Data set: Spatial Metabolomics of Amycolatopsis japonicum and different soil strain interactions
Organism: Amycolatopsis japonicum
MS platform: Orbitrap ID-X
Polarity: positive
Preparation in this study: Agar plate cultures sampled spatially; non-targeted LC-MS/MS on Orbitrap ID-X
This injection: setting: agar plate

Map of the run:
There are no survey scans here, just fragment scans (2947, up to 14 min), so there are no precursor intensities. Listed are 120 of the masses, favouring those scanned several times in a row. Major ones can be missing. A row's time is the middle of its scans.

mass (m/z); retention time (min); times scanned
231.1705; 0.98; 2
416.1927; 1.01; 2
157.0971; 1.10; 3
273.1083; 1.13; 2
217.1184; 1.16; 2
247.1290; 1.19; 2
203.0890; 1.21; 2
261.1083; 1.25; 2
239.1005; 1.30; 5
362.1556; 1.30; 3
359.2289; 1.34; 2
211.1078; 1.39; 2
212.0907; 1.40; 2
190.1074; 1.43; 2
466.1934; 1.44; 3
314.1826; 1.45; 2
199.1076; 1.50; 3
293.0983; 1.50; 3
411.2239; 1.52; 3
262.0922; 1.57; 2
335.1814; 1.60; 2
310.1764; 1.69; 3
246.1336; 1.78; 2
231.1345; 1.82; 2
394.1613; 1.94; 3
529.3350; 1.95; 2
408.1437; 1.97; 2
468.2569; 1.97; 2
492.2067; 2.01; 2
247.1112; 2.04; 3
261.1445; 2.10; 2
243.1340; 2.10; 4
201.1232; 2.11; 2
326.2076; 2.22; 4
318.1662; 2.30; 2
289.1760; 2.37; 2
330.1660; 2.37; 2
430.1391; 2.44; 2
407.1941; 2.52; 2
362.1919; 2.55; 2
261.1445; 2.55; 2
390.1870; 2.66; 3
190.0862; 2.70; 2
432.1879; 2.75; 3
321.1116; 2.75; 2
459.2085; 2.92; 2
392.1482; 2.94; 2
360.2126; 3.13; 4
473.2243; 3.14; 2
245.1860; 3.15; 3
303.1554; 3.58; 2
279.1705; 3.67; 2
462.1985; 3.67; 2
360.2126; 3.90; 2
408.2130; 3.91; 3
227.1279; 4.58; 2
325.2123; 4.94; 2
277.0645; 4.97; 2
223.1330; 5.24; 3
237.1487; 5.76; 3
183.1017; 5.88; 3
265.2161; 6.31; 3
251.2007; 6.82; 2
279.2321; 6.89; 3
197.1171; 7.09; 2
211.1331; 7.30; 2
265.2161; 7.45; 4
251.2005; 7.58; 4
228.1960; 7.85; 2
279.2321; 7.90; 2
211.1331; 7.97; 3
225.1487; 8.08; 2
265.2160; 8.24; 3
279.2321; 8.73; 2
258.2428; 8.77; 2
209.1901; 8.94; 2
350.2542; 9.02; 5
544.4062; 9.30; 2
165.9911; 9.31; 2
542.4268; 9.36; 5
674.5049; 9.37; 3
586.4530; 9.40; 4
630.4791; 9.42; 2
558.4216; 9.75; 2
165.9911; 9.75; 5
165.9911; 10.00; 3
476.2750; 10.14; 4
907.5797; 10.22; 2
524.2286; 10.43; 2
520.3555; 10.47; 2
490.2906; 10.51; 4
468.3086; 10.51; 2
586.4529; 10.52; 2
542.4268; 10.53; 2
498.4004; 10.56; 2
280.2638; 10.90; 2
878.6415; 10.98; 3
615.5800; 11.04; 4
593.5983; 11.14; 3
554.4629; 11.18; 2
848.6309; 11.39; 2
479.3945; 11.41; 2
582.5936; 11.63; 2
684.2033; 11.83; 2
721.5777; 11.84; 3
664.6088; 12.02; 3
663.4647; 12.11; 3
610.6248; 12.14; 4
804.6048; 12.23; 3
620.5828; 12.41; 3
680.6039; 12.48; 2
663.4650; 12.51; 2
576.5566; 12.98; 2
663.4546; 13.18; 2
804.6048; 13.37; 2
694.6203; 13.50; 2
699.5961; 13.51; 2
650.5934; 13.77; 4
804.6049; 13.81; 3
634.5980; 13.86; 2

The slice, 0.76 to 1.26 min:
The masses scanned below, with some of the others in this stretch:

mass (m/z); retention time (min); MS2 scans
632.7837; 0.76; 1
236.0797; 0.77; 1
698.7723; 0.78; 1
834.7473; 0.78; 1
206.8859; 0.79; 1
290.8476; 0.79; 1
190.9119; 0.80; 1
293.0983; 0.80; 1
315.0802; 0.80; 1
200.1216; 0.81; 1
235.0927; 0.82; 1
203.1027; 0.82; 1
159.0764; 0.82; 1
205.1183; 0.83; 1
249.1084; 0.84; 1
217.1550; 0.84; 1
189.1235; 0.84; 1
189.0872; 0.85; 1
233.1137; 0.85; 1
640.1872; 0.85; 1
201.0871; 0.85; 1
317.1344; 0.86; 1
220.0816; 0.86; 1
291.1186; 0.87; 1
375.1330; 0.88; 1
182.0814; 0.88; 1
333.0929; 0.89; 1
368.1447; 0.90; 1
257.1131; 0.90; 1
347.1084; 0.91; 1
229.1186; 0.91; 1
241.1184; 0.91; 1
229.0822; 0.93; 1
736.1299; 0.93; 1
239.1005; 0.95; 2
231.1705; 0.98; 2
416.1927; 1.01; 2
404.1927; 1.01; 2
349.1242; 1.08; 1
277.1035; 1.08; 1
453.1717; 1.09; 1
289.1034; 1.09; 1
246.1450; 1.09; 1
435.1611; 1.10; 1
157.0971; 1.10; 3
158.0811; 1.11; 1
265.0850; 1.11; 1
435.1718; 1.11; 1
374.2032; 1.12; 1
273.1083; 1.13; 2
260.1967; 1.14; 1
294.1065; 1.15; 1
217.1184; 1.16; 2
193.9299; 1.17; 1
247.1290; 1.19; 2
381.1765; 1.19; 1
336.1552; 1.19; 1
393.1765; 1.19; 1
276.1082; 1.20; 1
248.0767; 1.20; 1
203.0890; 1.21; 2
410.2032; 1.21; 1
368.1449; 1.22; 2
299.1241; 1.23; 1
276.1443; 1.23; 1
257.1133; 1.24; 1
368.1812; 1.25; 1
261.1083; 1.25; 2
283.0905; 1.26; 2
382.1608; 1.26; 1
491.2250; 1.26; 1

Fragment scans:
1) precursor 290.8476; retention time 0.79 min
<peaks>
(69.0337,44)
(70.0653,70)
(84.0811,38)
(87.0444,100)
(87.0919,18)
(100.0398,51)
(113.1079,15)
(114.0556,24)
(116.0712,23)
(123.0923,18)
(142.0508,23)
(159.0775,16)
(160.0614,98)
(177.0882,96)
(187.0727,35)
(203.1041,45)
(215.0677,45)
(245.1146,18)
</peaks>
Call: By mass alone: 87.0919 C4H11N2+, 87.0444 C4H7O2+, 84.0811 C5H10N+, 70.0653 C4H8N+, 69.0337 C4H5O+.

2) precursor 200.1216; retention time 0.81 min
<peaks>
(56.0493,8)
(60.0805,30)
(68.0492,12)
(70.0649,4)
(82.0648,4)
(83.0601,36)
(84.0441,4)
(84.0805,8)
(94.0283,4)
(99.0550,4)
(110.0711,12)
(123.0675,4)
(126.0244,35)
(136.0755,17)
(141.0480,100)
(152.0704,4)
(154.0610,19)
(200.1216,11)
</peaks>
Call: Best ion formula, uncertain: C9H18N3S+.
Assigned peaks: 200.1216 C9H18N3S+ precursor; 141.0480 C6H9N2S+ loss of C3H9N; 126.0244 C5H6N2S+•; 110.0711 C5H8N3+ loss of C4H10S; 84.0805 C5H10N+ loss of C4H8N2S; 83.0601 C4H7N2+ loss of C5H11NS; 70.0649 C4H8N+ loss of C5H10N2S; 68.0492 C4H6N+ loss of C5H12N2S; 60.0805 C3H10N+ loss of C6H8N2S; 56.0493 C3H6N+ loss of C6H12N2S

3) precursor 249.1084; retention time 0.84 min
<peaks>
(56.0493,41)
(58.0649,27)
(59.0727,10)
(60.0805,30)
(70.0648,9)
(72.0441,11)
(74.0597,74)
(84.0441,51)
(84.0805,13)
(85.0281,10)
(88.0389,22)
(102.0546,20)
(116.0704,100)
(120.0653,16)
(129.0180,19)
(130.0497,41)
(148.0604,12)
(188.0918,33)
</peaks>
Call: C9H17N2O6+; most likely C9H16N2O6 as [M+H]+. No structure assigned.
Assigned peaks: 188.0918 C8H14NO4+ loss of CH3NO2; 148.0604 C5H10NO4+ loss of C4H7NO2; 130.0497 C5H8NO3+ loss of C4H9NO3; 129.0180 C5H5O4+ loss of C4H12N2O2; 120.0653 C4H10NO3+ loss of C5H7NO3; 116.0704 C5H10NO2+ loss of C4H7NO4; 102.0546 C4H8NO2+ loss of C5H9NO4; 88.0389 C3H6NO2+ loss of C6H11NO4; 85.0281 C4H5O2+ loss of C5H12N2O4; 84.0805 C5H10N+ loss of C4H7NO6; 84.0441 C4H6NO+ loss of C5H11NO5; 74.0597 C3H8NO+ loss of C6H9NO5; 72.0441 C3H6NO+ loss of C6H11NO5; 70.0648 C4H8N+ loss of C5H9NO6; 60.0805 C3H10N+ loss of C6H7NO6; 58.0649 C3H8N+ loss of C6H9NO6; 56.0493 C3H6N+ loss of C6H11NO6
Structure candidates for C9H16N2O6 [M+H]+, most likely first: gamma-glutamylthreonine, CC(O)C(NC(=O)CCC(N)C(=O)O)C(=O)O (0.28); Glu-Thr, CC(O)C(NC(=O)C(N)CCC(=O)O)C(=O)O (0.05); Thr-Glu, CC(O)C(N)C(=O)NC(CCC(=O)O)C(=O)O (0.04); none of these (0.63)

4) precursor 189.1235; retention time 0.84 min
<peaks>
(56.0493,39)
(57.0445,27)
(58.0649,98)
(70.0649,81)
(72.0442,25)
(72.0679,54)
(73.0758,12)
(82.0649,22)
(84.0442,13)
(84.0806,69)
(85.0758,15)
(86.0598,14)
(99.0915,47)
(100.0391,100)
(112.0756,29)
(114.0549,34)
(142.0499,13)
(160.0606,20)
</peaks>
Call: C8H17N2O3+; most likely C8H16N2O3 as [M+H]+. No structure assigned.
Assigned peaks: 114.0549 C5H8NO2+ loss of C3H9NO; 112.0756 C6H10NO+ loss of C2H7NO2; 100.0391 C4H6NO2+ loss of C4H11NO; 99.0915 C5H11N2+ loss of C3H6O3; 86.0598 C4H8NO+ loss of C4H9NO2; 85.0758 C4H9N2+ loss of C4H8O3; 84.0806 C5H10N+ loss of C3H7NO3; 84.0442 C4H6NO+ loss of C4H11NO2; 82.0649 C5H8N+ loss of C3H9NO3; 73.0758 C3H9N2+ loss of C5H8O3; 72.0442 C3H6NO+ loss of C5H11NO2; 70.0649 C4H8N+ loss of C4H9NO3; 58.0649 C3H8N+ loss of C5H9NO3; 57.0445 C2H5N2+ loss of C6H12O3; 56.0493 C3H6N+ loss of C5H11NO3
Structure candidates for C8H16N2O3 [M+H]+, most likely first: N-alpha-acetyllysine, CC(=O)NC(CCCCN)C(=O)O (0.14); none of these (0.86)

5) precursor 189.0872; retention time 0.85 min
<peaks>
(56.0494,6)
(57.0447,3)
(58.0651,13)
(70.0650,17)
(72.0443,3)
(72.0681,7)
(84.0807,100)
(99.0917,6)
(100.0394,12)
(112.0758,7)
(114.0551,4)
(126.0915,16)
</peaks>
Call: The ion is C7H13N2O4+. May be an in-source fragment.
Assigned peaks: 114.0551 C5H8NO2+ loss of C2H5NO2; 112.0758 C6H10NO+ loss of CH3NO3; 100.0394 C4H6NO2+ loss of C3H7NO2; 99.0917 C5H11N2+ loss of C2H2O4; 84.0807 C5H10N+ loss of C2H3NO4; 70.0650 C4H8N+ loss of C3H5NO4; 58.0651 C3H8N+ loss of C4H5NO4; 56.0494 C3H6N+ loss of C4H7NO4

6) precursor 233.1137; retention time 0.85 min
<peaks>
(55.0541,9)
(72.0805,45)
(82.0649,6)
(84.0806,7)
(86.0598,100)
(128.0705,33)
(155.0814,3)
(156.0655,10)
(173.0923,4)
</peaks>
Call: C9H17N2O5+; most likely C9H16N2O5 as [M+H]+. No structure assigned. Class: Carboxylic acids and derivatives.
Assigned peaks: 173.0923 C7H13N2O3+ loss of C2H4O2; 156.0655 C7H10NO3+ loss of C2H7NO2; 128.0705 C6H10NO2+ loss of C3H7NO3; 86.0598 C4H8NO+ loss of C5H9NO4; 84.0806 C5H10N+ loss of C4H7NO5; 82.0649 C5H8N+ loss of C4H9NO5; 72.0805 C4H10N+ loss of C5H7NO5; 55.0541 C4H7+ loss of C5H10N2O5

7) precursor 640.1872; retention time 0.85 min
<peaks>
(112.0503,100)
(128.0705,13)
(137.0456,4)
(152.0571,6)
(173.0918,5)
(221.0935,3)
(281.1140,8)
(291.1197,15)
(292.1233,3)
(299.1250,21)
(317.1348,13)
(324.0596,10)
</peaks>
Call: The ion is C22H35N5O15P+.
Assigned peaks: 324.0596 C9H15N3O8P+; 299.1250 C11H24O7P+; 291.1197 C9H24O8P+; 281.1140 C11H22O6P+; 173.0918 C7H13N2O3+; 152.0571 C5H6N5O+; 128.0705 C6H10NO2+; 112.0503 C4H6N3O+

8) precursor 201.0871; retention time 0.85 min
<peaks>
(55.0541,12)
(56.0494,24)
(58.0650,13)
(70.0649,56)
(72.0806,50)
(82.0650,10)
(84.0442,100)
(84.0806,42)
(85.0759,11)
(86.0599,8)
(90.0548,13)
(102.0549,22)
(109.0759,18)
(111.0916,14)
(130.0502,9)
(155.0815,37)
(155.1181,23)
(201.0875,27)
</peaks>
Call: The ion is C8H13N2O4+. Class: Carboxylic acids and derivatives.
Assigned peaks: 201.0875 C8H13N2O4+ precursor; 155.0815 C7H11N2O2+ loss of CH2O2; 130.0502 C5H8NO3+ loss of C3H5NO; 111.0916 C6H11N2+ loss of C2H2O4; 109.0759 C6H9N2+ loss of C2H4O4; 102.0549 C4H8NO2+ loss of C4H5NO2; 90.0548 C3H8NO2+ loss of C5H5NO2; 86.0599 C4H8NO+ loss of C4H5NO3; 85.0759 C4H9N2+ loss of C4H4O4; 84.0806 C5H10N+ loss of C3H3NO4; 84.0442 C4H6NO+ loss of C4H7NO3; 82.0650 C5H8N+ loss of C3H5NO4; 72.0806 C4H10N+ loss of C4H3NO4; 70.0649 C4H8N+ loss of C4H5NO4; 58.0650 C3H8N+ loss of C5H5NO4; 56.0494 C3H6N+ loss of C5H7NO4; 55.0541 C4H7+ loss of C4H6N2O4
Structure candidates for C8H14N2O5 [M+H-H2O]+, most likely first: Alanine glutamate, CC(N)C(=O)NC(CCC(=O)O)C(=O)O (0.14); none of these (0.86)

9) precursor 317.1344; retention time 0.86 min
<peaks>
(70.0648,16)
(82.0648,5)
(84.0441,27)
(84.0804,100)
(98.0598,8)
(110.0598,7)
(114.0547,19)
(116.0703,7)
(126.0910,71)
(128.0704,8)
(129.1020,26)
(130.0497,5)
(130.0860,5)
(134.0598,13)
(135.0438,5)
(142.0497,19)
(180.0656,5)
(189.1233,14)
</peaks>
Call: The ion is C13H21N2O7+. Class: Carboxylic acids and derivatives.
Assigned peaks: 189.1233 C8H17N2O3+ loss of C5H4O4; 180.0656 C9H10NO3+ loss of C4H11NO4; 142.0497 C6H8NO3+ loss of C7H13NO4; 135.0438 C8H7O2+ loss of C5H14N2O5; 134.0598 C8H8NO+ loss of C5H13NO6; 130.0860 C6H12NO2+ loss of C7H9NO5; 130.0497 C5H8NO3+ loss of C8H13NO4; 129.1020 C6H13N2O+ loss of C7H8O6; 128.0704 C6H10NO2+ loss of C7H11NO5; 126.0910 C7H12NO+ loss of C6H9NO6; 116.0703 C5H10NO2+; 114.0547 C5H8NO2+; 110.0598 C6H8NO+; 98.0598 C5H8NO+; 84.0804 C5H10N+; 84.0441 C4H6NO+; 82.0648 C5H8N+; 70.0648 C4H8N+

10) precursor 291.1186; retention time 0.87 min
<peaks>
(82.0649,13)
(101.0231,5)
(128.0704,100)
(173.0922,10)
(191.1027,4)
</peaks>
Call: The ion is C11H19N2O7+. Class: Carboxylic acids and derivatives.
Assigned peaks: 191.1027 C7H15N2O4+ loss of C4H4O3; 173.0922 C7H13N2O3+ loss of C4H6O4; 128.0704 C6H10NO2+ loss of C5H9NO5; 101.0231 C4H5O3+ loss of C7H14N2O4; 82.0649 C5H8N+

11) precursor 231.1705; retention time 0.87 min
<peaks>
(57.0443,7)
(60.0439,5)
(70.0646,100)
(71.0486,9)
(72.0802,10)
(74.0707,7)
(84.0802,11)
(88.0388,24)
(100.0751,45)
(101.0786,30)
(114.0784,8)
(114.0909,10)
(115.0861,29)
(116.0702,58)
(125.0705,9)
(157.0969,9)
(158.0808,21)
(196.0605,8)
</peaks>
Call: C11H23N2O3+; most likely C11H22N2O3 as [M+H]+. No structure assigned. Class: Carboxylic acids and derivatives.
Assigned peaks: 158.0808 C7H12NO3+ loss of C4H11N; 157.0969 C7H13N2O2+ loss of C4H10O; 125.0705 C6H9N2O+; 116.0702 C5H10NO2+ loss of C6H13NO; 115.0861 C5H11N2O+ loss of C6H12O2; 114.0909 C6H12NO+ loss of C5H11NO2; 100.0751 C5H10NO+ loss of C6H13NO2; 88.0388 C3H6NO2+ loss of C8H17NO; 84.0802 C5H10N+ loss of C6H13NO3; 72.0802 C4H10N+ loss of C7H13NO3; 71.0486 C4H7O+ loss of C7H16N2O2; 70.0646 C4H8N+ loss of C7H15NO3; 60.0439 C2H6NO+ loss of C9H17NO2; 57.0443 C2H5N2+ loss of C9H18O3

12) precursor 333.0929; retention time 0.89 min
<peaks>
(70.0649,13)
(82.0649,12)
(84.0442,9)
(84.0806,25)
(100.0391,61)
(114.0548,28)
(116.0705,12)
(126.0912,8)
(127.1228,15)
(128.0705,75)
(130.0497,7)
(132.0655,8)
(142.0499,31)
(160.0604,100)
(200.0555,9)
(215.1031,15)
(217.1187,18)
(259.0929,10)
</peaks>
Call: C12H17N2O9+; most likely C12H16N2O9 as [M+H]+. No structure assigned.
Assigned peaks: 259.0929 C10H15N2O6+ loss of C2H2O3; 217.1187 C9H17N2O4+ loss of C3O5; 215.1031 C9H15N2O4+ loss of C3H2O5; 200.0555 C8H10NO5+ loss of C4H7NO4; 160.0604 C6H10NO4+ loss of C6H7NO5; 142.0499 C6H8NO3+ loss of C6H9NO6; 132.0655 C5H10NO3+; 130.0497 C5H8NO3+; 128.0705 C6H10NO2+; 126.0912 C7H12NO+; 116.0705 C5H10NO2+; 114.0548 C5H8NO2+; 100.0391 C4H6NO2+; 84.0806 C5H10N+; 84.0442 C4H6NO+; 82.0649 C5H8N+; 70.0649 C4H8N+
Structure candidates for C12H16N2O9 [M+H]+, most likely first: O=C(O)CC(C(=O)O)N1CCN(C(CC(=O)O)C(=O)O)C(=O)C1 (in silico) (0.20); none of these (0.80)

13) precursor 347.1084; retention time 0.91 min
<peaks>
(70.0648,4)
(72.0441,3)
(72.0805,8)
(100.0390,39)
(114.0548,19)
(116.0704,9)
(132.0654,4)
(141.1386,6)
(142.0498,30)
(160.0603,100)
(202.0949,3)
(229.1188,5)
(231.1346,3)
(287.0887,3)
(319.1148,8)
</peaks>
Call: Best ion formula, uncertain: C13H19N2O9+.
Assigned peaks: 229.1188 C10H17N2O4+ loss of C3H2O5; 160.0603 C6H10NO4+ loss of C7H9NO5; 142.0498 C6H8NO3+; 132.0654 C5H10NO3+; 116.0704 C5H10NO2+; 114.0548 C5H8NO2+; 100.0390 C4H6NO2+; 72.0805 C4H10N+

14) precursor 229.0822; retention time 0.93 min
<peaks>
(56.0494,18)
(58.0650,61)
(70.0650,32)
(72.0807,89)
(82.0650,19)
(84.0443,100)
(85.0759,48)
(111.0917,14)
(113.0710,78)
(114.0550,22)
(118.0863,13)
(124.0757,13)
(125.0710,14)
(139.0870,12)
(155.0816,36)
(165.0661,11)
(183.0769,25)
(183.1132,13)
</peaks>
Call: The ion is C9H13N2O5+.
Assigned peaks: 183.0769 C8H11N2O3+ loss of CH2O2; 165.0661 C8H9N2O2+ loss of CH2O2 + H2O; 155.0816 C7H11N2O2+ loss of C2H2O3; 139.0870 C7H11N2O+ loss of C2H2O4; 125.0710 C6H9N2O+ loss of C3H4O4; 124.0757 C7H10NO+ loss of C2H3NO4; 114.0550 C5H8NO2+ loss of C4H5NO3; 113.0710 C5H9N2O+ loss of C4H4O4; 111.0917 C6H11N2+ loss of C3H2O5; 85.0759 C4H9N2+ loss of C5H4O5; 84.0443 C4H6NO+ loss of C5H7NO4; 82.0650 C5H8N+ loss of C4H5NO5; 72.0807 C4H10N+ loss of C5H3NO5; 70.0650 C4H8N+ loss of C5H5NO5; 58.0650 C3H8N+ loss of C6H5NO5; 56.0494 C3H6N+ loss of C6H7NO5

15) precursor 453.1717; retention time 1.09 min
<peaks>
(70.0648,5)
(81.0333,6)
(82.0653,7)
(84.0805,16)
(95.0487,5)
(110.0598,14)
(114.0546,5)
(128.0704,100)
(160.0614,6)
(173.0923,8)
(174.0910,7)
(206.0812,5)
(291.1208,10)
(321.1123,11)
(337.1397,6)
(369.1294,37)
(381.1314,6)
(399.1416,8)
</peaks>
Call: Best ion formula, uncertain: C17H29N2O12+.
Assigned peaks: 369.1294 C16H21N2O8+; 337.1397 C16H21N2O6+; 206.0812 C11H12NO3+; 174.0910 C11H12NO+; 173.0923 C7H13N2O3+; 128.0704 C6H10NO2+; 114.0546 C5H8NO2+; 110.0598 C6H8NO+; 95.0487 C6H7O+; 84.0805 C5H10N+; 82.0653 C5H8N+; 81.0333 C5H5O+; 70.0648 C4H8N+

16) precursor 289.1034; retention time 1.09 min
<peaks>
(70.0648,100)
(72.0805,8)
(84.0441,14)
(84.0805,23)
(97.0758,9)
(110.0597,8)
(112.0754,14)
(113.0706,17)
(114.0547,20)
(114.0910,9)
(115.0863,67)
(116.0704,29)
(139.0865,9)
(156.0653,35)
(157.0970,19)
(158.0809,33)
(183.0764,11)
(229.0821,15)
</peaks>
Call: Level 4: C11H16N2O7 | [M+H]+.
Assigned peaks: 229.0821 C9H13N2O5+ loss of C2H4O2; 183.0764 C8H11N2O3+ loss of C3H6O4; 158.0809 C7H12NO3+ loss of C4H5NO4; 157.0970 C7H13N2O2+ loss of C4H4O5; 156.0653 C7H10NO3+ loss of C4H7NO4; 139.0865 C7H11N2O+ loss of C4H6O6; 116.0704 C5H10NO2+ loss of C6H7NO5; 115.0863 C5H11N2O+ loss of C6H6O6; 114.0910 C6H12NO+ loss of C5H5NO6; 114.0547 C5H8NO2+ loss of C6H9NO5; 113.0706 C5H9N2O+ loss of C6H8O6; 112.0754 C6H10NO+ loss of C5H7NO6; 110.0597 C6H8NO+ loss of C5H9NO6; 97.0758 C5H9N2+ loss of C6H8O7; 84.0805 C5H10N+; 84.0441 C4H6NO+; 72.0805 C4H10N+; 70.0648 C4H8N+

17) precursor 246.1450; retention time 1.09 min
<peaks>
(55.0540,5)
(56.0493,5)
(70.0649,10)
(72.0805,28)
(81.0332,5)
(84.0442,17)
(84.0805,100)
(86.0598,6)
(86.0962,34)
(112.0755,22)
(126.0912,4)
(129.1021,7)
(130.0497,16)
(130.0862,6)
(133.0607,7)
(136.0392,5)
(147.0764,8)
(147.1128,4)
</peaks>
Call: C10H20N3O4+; most likely C10H19N3O4 as [M+H]+. No structure assigned. Class: Carboxylic acids and derivatives.
Assigned peaks: 147.1128 C6H15N2O2+ loss of C4H5NO2; 147.0764 C5H11N2O3+ loss of C5H9NO; 136.0392 C7H6NO2+; 133.0607 C4H9N2O3+ loss of C6H11NO; 130.0862 C6H12NO2+ loss of C4H8N2O2; 130.0497 C5H8NO3+ loss of C5H12N2O; 129.1021 C6H13N2O+ loss of C4H7NO3; 126.0912 C7H12NO+ loss of C3H8N2O3; 112.0755 C6H10NO+ loss of C4H10N2O3; 86.0962 C5H12N+ loss of C5H8N2O4; 86.0598 C4H8NO+ loss of C6H12N2O3; 84.0805 C5H10N+ loss of C5H10N2O4; 84.0442 C4H6NO+ loss of C6H14N2O3; 81.0332 C5H5O+ loss of C5H15N3O3; 72.0805 C4H10N+ loss of C6H10N2O4; 70.0649 C4H8N+ loss of C6H12N2O4; 56.0493 C3H6N+ loss of C7H14N2O4; 55.0540 C4H7+ loss of C6H13N3O4

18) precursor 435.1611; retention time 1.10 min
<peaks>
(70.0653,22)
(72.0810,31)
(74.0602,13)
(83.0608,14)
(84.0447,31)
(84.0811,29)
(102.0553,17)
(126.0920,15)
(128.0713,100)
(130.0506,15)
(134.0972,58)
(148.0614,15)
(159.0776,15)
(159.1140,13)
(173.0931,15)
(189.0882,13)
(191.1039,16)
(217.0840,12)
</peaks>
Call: By mass alone: 148.0614 C6H6N5+, 102.0553 C4H8NO2+, 84.0811 C5H10N+, 84.0447 C4H6NO+, 83.0608 C4H7N2+, 74.0602 C3H8NO+, 72.0810 C4H10N+, 70.0653 C4H8N+.

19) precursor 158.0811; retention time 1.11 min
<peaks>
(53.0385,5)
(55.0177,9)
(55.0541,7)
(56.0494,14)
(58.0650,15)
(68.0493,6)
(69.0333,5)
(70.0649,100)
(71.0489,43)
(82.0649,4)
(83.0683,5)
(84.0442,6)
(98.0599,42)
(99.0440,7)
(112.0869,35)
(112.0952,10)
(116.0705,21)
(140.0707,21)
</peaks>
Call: The ion is C7H12NO3+.
Assigned peaks: 140.0707 C7H10NO2+ loss of H2O; 116.0705 C5H10NO2+ loss of C2H2O; 99.0440 C5H7O2+ loss of C2H5NO; 98.0599 C5H8NO+ loss of C2H4O2; 84.0442 C4H6NO+ loss of C3H6O2; 71.0489 C4H7O+ loss of C3H5NO2; 70.0649 C4H8N+ loss of C3H4O3; 69.0333 C4H5O+ loss of C3H7NO2; 68.0493 C4H6N+ loss of C3H6O3; 58.0650 C3H8N+ loss of C4H4O3; 56.0494 C3H6N+ loss of C4H6O3; 55.0541 C4H7+ loss of C3H5NO3; 55.0177 C3H3O+ loss of C4H9NO2; 53.0385 C4H5+ loss of C3H7NO3

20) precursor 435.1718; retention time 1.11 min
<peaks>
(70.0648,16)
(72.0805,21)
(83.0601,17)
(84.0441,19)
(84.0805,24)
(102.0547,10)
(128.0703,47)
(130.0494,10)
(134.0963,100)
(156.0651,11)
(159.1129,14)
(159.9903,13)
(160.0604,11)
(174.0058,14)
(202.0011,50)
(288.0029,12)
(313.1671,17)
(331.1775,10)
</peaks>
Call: By mass alone: 160.0604 C6H10NO4+, 159.1129 C7H15N2O2+, 156.0651 C7H10NO3+, 134.0963 C9H12N+, 130.0494 C5H8NO3+, 128.0703 C6H10NO2+, 102.0547 C4H8NO2+, 84.0805 C5H10N+, 84.0441 C4H6NO+, 83.0601 C4H7N2+, 72.0805 C4H10N+, 70.0648 C4H8N+.

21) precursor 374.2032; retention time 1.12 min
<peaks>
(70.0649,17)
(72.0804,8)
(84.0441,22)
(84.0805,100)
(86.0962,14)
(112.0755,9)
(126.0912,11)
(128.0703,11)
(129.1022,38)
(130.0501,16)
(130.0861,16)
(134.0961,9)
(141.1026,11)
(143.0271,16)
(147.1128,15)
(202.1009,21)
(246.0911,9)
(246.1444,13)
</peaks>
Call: Ranked ion formulas (unconfirmed): C15H28N5O6+, score 0.10. By mass alone: 147.1128 C6H15N2O2+, 141.1026 C7H13N2O+, 134.0961 C9H12N+, 130.0861 C6H12NO2+, 130.0501 C5H8NO3+, 129.1022 C6H13N2O+, 128.0703 C6H10NO2+, 126.0912 C7H12NO+, 112.0755 C6H10NO+, 86.0962 C5H12N+, 84.0805 C5H10N+, 84.0441 C4H6NO+, 72.0804 C4H10N+, 70.0649 C4H8N+.

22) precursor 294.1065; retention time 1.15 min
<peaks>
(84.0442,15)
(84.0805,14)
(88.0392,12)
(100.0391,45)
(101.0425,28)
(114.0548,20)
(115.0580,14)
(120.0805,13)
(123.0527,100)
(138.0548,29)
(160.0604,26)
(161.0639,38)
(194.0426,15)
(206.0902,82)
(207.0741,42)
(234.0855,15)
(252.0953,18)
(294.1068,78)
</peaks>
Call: Best ion formula, uncertain: C11H17N3NaO5+. Another ion of the same compound would help confirm this.
Assigned peaks: 294.1068 C11H17N3NaO5+ precursor; 252.0953 C9H15N3NaO4+ loss of C2H2O; 234.0855 C9H13N3NaO3+ loss of C2H4O2; 207.0741 C8H12N2NaO3+ loss of C3H5NO2; 206.0902 C8H13N3NaO2+ loss of C3H4O3; 194.0426 C7H9NNaO4+ loss of C4H8N2O; 160.0604 C6H10NO4+ loss of C5H7N2NaO; 138.0548 C7H8NO2+ loss of C4H9N2NaO3; 123.0527 C4H8N2NaO+ loss of C7H9NO4; 120.0805 C8H10N+ loss of C3H7N2NaO5; 114.0548 C5H8NO2+ loss of C6H9N2NaO3; 100.0391 C4H6NO2+ loss of C7H11N2NaO3; 88.0392 C3H6NO2+; 84.0805 C5H10N+; 84.0442 C4H6NO+

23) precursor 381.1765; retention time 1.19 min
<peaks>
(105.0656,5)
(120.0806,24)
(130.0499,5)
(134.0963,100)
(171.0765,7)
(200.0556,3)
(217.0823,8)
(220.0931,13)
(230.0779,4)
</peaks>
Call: C17H25N4O6+; most likely C17H24N4O6 as [M+H]+. No structure assigned.
Assigned peaks: 220.0931 C7H14N3O5+ loss of C10H11NO; 217.0823 C8H13N2O5+ loss of C9H12N2O; 171.0765 C7H11N2O3+; 134.0963 C9H12N+; 130.0499 C5H8NO3+; 120.0806 C8H10N+; 105.0656 C3H9N2O2+

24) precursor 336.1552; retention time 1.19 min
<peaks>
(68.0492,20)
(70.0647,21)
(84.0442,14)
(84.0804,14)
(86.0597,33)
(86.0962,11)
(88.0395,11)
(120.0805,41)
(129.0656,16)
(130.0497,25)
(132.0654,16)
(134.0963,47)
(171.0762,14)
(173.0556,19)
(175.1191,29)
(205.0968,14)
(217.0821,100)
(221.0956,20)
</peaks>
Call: C16H22N3O5+; most likely C16H21N3O5 as [M+H]+. No structure assigned.
Assigned peaks: 217.0821 C8H13N2O5+ loss of C8H9N; 205.0968 C11H13N2O2+ loss of C5H9NO3; 173.0556 C6H9N2O4+ loss of C10H13NO; 171.0762 C7H11N2O3+ loss of C9H11NO2; 134.0963 C9H12N+; 132.0654 C5H10NO3+; 130.0497 C5H8NO3+; 129.0656 C5H9N2O2+; 120.0805 C8H10N+; 88.0395 C3H6NO2+; 86.0962 C5H12N+; 86.0597 C4H8NO+; 84.0804 C5H10N+; 84.0442 C4H6NO+; 70.0647 C4H8N+; 68.0492 C4H6N+

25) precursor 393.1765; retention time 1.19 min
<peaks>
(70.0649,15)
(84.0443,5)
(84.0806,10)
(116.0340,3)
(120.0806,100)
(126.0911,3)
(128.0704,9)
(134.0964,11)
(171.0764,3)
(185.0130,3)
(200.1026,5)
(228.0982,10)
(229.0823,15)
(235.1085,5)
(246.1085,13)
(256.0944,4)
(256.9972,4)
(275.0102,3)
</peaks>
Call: Best ion formula, uncertain: C18H25N4O6+.
Assigned peaks: 246.1085 C9H16N3O5+ loss of C9H9NO; 229.0823 C9H13N2O5+ loss of C9H12N2O; 228.0982 C9H14N3O4+ loss of C9H11NO2; 200.1026 C8H14N3O3+ loss of C10H11NO3; 134.0964 C9H12N+; 128.0704 C6H10NO2+; 120.0806 C8H10N+; 84.0806 C5H10N+; 84.0443 C4H6NO+; 70.0649 C4H8N+

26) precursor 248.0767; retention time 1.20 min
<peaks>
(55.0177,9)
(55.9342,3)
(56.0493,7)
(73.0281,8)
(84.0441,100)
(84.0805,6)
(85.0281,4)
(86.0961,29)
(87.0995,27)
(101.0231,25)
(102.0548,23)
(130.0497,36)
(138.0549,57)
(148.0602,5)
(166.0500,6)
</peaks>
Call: C9H14NO7+; most likely C9H13NO7 as [M+H]+. No structure assigned. Class: Carboxylic acids and derivatives.
Assigned peaks: 166.0500 C8H8NO3+; 148.0602 C5H10NO4+ loss of C4H4O3; 138.0549 C7H8NO2+ loss of C2H6O5; 130.0497 C5H8NO3+ loss of C4H6O4; 102.0548 C4H8NO2+ loss of C5H6O5; 101.0231 C4H5O3+ loss of C5H9NO4; 86.0961 C5H12N+ loss of C4H2O7; 85.0281 C4H5O2+ loss of C5H9NO5; 84.0805 C5H10N+ loss of C4H4O7; 84.0441 C4H6NO+ loss of C5H8O6; 73.0281 C3H5O2+ loss of C6H9NO5; 56.0493 C3H6N+ loss of C6H8O7; 55.0177 C3H3O+ loss of C6H11NO6
Structure candidates for C9H13NO7 [M+H]+, most likely first: N(2)-Succinylglutamate, O=C(O)CCC(=O)NC(CCC(=O)O)C(=O)O (0.49); none of these (0.51)

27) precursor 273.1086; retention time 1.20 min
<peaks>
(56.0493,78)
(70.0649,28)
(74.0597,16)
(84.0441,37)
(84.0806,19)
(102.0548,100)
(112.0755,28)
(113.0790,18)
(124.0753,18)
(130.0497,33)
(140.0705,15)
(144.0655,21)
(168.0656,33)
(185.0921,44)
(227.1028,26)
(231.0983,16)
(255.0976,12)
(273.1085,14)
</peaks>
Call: The ion is C11H17N2O6+. Class: Carboxylic acids and derivatives.
Assigned peaks: 273.1085 C11H17N2O6+ precursor; 255.0976 C11H15N2O5+ loss of H2O; 227.1028 C10H15N2O4+ loss of CH2O2; 185.0921 C8H13N2O3+ loss of C3H4O3; 168.0656 C8H10NO3+ loss of C3H7NO3; 144.0655 C6H10NO3+ loss of C5H7NO3; 140.0705 C7H10NO2+ loss of C4H7NO4; 130.0497 C5H8NO3+ loss of C6H9NO3; 124.0753 C7H10NO+ loss of C4H7NO5; 112.0755 C6H10NO+ loss of C5H7NO5; 102.0548 C4H8NO2+ loss of C7H9NO4; 84.0806 C5H10N+ loss of C6H7NO6; 84.0441 C4H6NO+ loss of C7H11NO5; 74.0597 C3H8NO+ loss of C8H9NO5; 70.0649 C4H8N+; 56.0493 C3H6N+

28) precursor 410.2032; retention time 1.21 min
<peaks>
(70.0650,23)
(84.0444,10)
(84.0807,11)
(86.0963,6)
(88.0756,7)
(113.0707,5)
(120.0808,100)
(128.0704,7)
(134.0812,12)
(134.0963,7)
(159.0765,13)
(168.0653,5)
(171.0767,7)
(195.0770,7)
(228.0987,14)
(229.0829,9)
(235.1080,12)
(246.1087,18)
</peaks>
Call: Best ion formula, uncertain: C18H28N5O6+.
Assigned peaks: 246.1087 C9H16N3O5+ loss of C9H12N2O; 235.1080 C12H15N2O3+ loss of C6H13N3O3; 228.0987 C11H16O5+•; 195.0770 C9H11N2O3+; 171.0767 C7H11N2O3+; 168.0653 C8H10NO3+; 159.0765 C6H11N2O3+; 134.0963 C9H12N+; 134.0812 C5H12NO3+; 128.0704 C6H10NO2+; 120.0808 C8H10N+; 113.0707 C5H9N2O+; 88.0756 C4H10NO+; 86.0963 C5H12N+; 84.0807 C5H10N+; 84.0444 C4H6NO+; 70.0650 C4H8N+

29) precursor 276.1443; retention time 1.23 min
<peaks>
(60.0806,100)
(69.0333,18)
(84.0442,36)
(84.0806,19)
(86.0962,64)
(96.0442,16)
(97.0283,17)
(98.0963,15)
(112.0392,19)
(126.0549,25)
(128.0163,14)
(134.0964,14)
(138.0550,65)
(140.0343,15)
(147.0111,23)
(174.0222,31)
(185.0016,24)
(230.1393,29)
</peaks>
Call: The ion is C12H22NO6+.
Assigned peaks: 230.1393 C11H20NO4+ loss of CH2O2; 140.0343 C6H6NO3+; 138.0550 C7H8NO2+; 134.0964 C9H12N+; 126.0549 C6H8NO2+ loss of C6H14O4; 112.0392 C5H6NO2+ loss of C7H16O4; 98.0963 C6H12N+ loss of C6H10O6; 97.0283 C5H5O2+ loss of C7H17NO4; 96.0442 C5H6NO+ loss of C7H16O5; 86.0962 C5H12N+ loss of C7H10O6; 84.0806 C5H10N+ loss of C7H12O6; 84.0442 C4H6NO+ loss of C8H16O5; 69.0333 C4H5O+; 60.0806 C3H10N+

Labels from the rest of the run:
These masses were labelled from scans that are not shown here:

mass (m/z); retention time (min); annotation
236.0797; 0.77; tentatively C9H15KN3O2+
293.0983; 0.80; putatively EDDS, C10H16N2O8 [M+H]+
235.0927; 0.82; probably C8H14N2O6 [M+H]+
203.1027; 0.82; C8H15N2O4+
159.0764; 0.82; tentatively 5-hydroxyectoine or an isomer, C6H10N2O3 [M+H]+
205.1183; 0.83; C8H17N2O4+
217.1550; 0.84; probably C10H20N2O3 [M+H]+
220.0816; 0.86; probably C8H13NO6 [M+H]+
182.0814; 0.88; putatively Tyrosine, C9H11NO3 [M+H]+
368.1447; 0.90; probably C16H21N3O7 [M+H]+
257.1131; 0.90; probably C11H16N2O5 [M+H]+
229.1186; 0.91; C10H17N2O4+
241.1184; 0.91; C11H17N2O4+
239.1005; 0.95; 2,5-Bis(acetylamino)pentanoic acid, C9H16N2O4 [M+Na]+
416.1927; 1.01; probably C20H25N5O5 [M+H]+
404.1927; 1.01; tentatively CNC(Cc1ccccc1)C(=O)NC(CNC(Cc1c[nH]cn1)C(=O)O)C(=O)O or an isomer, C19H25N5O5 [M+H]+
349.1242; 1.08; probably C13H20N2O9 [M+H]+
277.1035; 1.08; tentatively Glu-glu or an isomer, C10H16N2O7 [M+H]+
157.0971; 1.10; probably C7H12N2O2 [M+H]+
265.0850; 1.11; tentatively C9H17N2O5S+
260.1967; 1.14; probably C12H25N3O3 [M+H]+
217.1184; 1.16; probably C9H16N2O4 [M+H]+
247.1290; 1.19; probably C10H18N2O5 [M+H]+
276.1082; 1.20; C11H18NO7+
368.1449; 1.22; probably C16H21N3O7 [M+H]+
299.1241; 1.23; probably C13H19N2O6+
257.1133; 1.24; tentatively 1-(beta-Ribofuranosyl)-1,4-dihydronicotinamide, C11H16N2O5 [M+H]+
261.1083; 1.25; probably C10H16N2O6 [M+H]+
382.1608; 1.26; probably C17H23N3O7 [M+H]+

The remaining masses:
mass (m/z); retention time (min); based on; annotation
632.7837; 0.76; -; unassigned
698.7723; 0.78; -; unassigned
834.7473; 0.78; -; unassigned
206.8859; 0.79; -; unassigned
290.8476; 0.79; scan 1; unassigned
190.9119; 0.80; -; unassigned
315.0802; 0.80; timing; probably [M+Na]+ of the molecule that gives 293.0983 (putatively EDDS)
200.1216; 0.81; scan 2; tentatively C9H18N3S+
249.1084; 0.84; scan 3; probably C9H16N2O6 [M+H]+
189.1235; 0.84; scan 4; probably C8H16N2O3 [M+H]+
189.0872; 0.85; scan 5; C7H13N2O4+
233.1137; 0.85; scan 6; probably C9H16N2O5 [M+H]+
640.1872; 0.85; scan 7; C22H35N5O15P+
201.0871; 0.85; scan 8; C8H13N2O4+
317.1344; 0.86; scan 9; C13H21N2O7+
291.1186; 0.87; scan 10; C11H19N2O7+
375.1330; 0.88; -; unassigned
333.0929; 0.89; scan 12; probably C12H16N2O9 [M+H]+
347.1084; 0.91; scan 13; tentatively C13H19N2O9+
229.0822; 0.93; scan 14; C9H13N2O5+
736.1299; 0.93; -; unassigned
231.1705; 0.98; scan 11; probably C11H22N2O3 [M+H]+
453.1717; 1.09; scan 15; tentatively C17H29N2O12+
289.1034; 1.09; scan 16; probably C11H16N2O7 [M+H]+
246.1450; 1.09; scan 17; probably C10H19N3O4 [M+H]+
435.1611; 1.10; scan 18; unassigned
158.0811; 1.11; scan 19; C7H12NO3+
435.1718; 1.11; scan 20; unassigned
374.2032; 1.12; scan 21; unassigned
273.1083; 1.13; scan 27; C11H17N2O6+
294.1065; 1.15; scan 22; tentatively C11H17N3NaO5+
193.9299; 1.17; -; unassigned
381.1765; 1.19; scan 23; probably C17H24N4O6 [M+H]+
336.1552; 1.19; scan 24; probably C16H21N3O5 [M+H]+
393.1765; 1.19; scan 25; tentatively C18H25N4O6+
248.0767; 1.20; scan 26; probably C9H13NO7 [M+H]+
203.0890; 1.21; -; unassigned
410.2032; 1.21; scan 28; tentatively C18H28N5O6+
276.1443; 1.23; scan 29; C12H22NO6+
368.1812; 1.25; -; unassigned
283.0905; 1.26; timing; probably [M+Na]+ of the molecule that gives 261.1083 (C10H16N2O6)
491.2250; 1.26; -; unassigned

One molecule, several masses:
- At 0.80 min, 2 masses probably come from one molecule, putatively EDDS (C10H16N2O8): 293.0983 [M+H]+ and 315.0802 [M+Na]+.
- At 1.25 min, 2 masses probably come from one molecule, C10H16N2O6: 261.1083 [M+H]+ and 283.0905 [M+Na]+.